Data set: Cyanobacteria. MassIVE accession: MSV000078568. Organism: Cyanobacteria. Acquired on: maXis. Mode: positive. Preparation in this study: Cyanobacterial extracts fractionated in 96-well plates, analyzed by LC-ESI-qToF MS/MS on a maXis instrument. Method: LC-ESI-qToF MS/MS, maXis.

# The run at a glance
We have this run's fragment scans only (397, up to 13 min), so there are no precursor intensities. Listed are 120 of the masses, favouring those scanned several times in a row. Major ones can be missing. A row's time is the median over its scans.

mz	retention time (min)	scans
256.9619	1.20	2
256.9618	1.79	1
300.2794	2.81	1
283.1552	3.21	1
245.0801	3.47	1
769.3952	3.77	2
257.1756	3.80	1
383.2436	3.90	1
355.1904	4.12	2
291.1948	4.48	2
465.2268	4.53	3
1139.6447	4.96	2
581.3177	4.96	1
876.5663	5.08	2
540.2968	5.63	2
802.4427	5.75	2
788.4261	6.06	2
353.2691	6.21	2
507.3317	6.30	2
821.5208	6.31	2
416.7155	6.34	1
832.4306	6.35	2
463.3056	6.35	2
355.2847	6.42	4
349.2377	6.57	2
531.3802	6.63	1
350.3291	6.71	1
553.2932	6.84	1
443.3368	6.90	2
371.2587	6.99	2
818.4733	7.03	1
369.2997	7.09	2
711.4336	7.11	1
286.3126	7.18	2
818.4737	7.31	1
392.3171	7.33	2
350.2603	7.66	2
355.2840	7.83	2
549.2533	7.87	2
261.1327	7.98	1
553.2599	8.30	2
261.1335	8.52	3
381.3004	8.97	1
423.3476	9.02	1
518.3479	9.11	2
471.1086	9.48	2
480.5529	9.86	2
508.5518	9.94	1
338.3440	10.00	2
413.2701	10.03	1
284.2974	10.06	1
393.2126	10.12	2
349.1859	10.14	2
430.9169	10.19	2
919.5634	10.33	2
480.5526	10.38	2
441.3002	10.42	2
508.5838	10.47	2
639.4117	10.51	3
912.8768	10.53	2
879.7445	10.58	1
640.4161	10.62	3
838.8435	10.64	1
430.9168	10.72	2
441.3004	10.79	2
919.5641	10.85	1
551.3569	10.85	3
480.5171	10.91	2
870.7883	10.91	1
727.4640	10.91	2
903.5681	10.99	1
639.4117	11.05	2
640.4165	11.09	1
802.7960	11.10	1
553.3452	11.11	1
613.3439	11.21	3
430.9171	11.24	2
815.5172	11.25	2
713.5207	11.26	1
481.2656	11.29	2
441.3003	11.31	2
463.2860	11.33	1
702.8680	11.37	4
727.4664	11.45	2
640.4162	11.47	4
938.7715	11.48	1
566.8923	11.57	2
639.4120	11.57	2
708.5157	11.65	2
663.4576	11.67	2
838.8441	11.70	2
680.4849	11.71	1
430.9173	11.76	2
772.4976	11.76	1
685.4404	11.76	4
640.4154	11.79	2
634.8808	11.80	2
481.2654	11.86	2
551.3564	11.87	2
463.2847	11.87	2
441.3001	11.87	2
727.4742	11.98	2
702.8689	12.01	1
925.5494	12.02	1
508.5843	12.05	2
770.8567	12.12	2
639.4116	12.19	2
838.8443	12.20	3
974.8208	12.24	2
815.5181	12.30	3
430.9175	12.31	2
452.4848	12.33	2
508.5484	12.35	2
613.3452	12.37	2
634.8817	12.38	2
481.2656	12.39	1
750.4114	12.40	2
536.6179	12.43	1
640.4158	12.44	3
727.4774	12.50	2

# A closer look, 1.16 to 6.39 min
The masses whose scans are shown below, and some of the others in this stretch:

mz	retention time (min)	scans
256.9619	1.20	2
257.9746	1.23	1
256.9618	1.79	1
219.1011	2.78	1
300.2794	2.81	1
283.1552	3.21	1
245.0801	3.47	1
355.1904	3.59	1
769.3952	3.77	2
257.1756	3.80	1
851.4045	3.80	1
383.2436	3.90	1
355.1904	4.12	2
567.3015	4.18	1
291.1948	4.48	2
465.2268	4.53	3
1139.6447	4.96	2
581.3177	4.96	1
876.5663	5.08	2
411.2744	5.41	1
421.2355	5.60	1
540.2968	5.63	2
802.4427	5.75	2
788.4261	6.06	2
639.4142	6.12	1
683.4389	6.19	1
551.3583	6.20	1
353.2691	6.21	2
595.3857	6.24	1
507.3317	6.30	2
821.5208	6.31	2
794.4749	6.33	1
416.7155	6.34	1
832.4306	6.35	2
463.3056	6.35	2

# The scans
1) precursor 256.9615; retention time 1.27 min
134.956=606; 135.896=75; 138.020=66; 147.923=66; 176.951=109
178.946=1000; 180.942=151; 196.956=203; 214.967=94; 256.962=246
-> Reads as inorganic or metal-containing ion. This scan alone may not settle the call.

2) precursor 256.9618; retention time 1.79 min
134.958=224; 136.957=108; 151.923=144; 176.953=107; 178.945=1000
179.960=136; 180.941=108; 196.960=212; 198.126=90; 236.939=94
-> Reads as inorganic or metal-containing ion. This scan alone may not settle the call.

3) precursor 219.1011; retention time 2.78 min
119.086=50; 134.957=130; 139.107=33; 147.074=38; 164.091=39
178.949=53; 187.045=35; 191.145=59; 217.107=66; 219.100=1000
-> Ion formula probably C11H16NaO3+. This ion alone may not settle the call.

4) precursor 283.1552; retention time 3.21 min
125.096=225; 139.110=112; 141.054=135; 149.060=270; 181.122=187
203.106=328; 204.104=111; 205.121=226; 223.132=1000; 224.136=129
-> Ion formula probably C15H23O5+.
Peak formulas, by exact mass:
- 125.096: C8H13O+
- 139.110: C9H15O+
- 141.054: C7H9O3+
- 149.060: C9H9O2+
- 181.122: C11H17O2+
- 203.106: C13H15O2+
- 205.121: C13H17O2+ loss of C2H6O3
- 223.132: C13H19O3+ loss of C2H4O2

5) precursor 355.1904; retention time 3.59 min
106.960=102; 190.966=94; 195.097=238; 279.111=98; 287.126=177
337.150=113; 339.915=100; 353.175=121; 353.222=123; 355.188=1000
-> Ion formula probably C20H28NaO4+. This scan alone may not settle the call.

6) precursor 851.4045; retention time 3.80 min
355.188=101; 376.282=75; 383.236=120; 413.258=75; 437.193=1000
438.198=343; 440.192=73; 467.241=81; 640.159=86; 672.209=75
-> Ion formula probably C48H60NaO12+. This scan alone may not settle the call.

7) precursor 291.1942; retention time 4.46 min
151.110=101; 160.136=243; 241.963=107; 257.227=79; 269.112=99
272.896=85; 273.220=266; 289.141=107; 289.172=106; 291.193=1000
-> Ion formula probably C18H27O3+. This scan alone may not settle the call.

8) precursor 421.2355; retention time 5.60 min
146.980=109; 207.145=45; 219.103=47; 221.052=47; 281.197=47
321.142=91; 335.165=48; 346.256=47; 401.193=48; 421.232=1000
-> Tentatively Tri(butoxyethyl)phosphate, CCCCOCCOP(=O)(OCCOCCCC)OCCOCCCC (C18H39O7P, [M+Na]+).

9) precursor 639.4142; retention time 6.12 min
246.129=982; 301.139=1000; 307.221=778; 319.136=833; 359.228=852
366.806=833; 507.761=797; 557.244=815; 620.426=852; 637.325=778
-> Ion formula probably C33H60NaO10+. This ion alone may not settle the call.

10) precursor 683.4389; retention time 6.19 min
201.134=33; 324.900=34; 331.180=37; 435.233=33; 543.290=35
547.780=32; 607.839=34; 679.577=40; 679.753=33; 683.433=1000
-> Ion formula probably C35H64NaO11+. This ion alone may not settle the call.

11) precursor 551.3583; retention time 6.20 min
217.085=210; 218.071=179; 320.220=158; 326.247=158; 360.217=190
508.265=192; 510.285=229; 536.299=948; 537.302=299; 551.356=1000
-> Ion formula probably C29H52NaO8+. This ion alone may not settle the call.

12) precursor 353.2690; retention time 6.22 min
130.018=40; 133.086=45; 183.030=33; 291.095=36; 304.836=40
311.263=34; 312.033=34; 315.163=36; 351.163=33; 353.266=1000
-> Ion formula probably C21H37O4+. This scan alone may not settle the call.

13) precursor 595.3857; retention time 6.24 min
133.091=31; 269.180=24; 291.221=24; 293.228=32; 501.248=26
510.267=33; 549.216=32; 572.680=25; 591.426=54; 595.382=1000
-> Ion formula probably C31H56NaO9+. This ion alone may not settle the call.

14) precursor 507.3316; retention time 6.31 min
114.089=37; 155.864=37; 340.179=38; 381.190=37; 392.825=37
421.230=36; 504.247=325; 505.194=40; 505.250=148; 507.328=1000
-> Ion formula probably C29H47O7+. This scan alone may not settle the call.

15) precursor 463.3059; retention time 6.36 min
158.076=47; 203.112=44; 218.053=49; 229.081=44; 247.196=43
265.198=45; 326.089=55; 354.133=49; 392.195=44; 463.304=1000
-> Ion formula probably C25H44NaO6+. This ion alone may not settle the call.

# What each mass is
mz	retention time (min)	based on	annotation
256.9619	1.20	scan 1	probably an inorganic or metal-containing ion
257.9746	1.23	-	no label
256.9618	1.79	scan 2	probably an inorganic or metal-containing ion
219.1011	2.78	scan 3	tentatively C11H16NaO3+
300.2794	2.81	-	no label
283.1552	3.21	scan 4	tentatively C15H23O5+
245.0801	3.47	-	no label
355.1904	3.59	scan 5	tentatively C20H28NaO4+
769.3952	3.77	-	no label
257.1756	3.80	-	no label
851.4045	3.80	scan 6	tentatively C48H60NaO12+
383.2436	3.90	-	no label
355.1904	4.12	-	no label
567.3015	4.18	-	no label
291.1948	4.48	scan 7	tentatively C18H27O3+
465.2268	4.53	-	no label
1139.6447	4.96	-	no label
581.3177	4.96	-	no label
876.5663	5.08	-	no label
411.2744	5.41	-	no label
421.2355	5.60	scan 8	tentatively Tri(butoxyethyl)phosphate, C18H39O7P [M+Na]+, usually a lab contaminant
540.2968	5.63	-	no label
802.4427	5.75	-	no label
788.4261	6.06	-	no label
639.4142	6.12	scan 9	tentatively C33H60NaO10+
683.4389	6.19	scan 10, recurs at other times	tentatively C35H64NaO11+ (perhaps background, or a peak's tail)
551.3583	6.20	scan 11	tentatively C29H52NaO8+
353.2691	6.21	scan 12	tentatively C21H37O4+
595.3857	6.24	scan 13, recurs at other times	tentatively C31H56NaO9+ (perhaps background, or a peak's tail)
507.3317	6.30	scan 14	tentatively C29H47O7+
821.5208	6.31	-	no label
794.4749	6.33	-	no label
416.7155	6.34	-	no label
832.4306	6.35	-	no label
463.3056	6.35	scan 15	tentatively C25H44NaO6+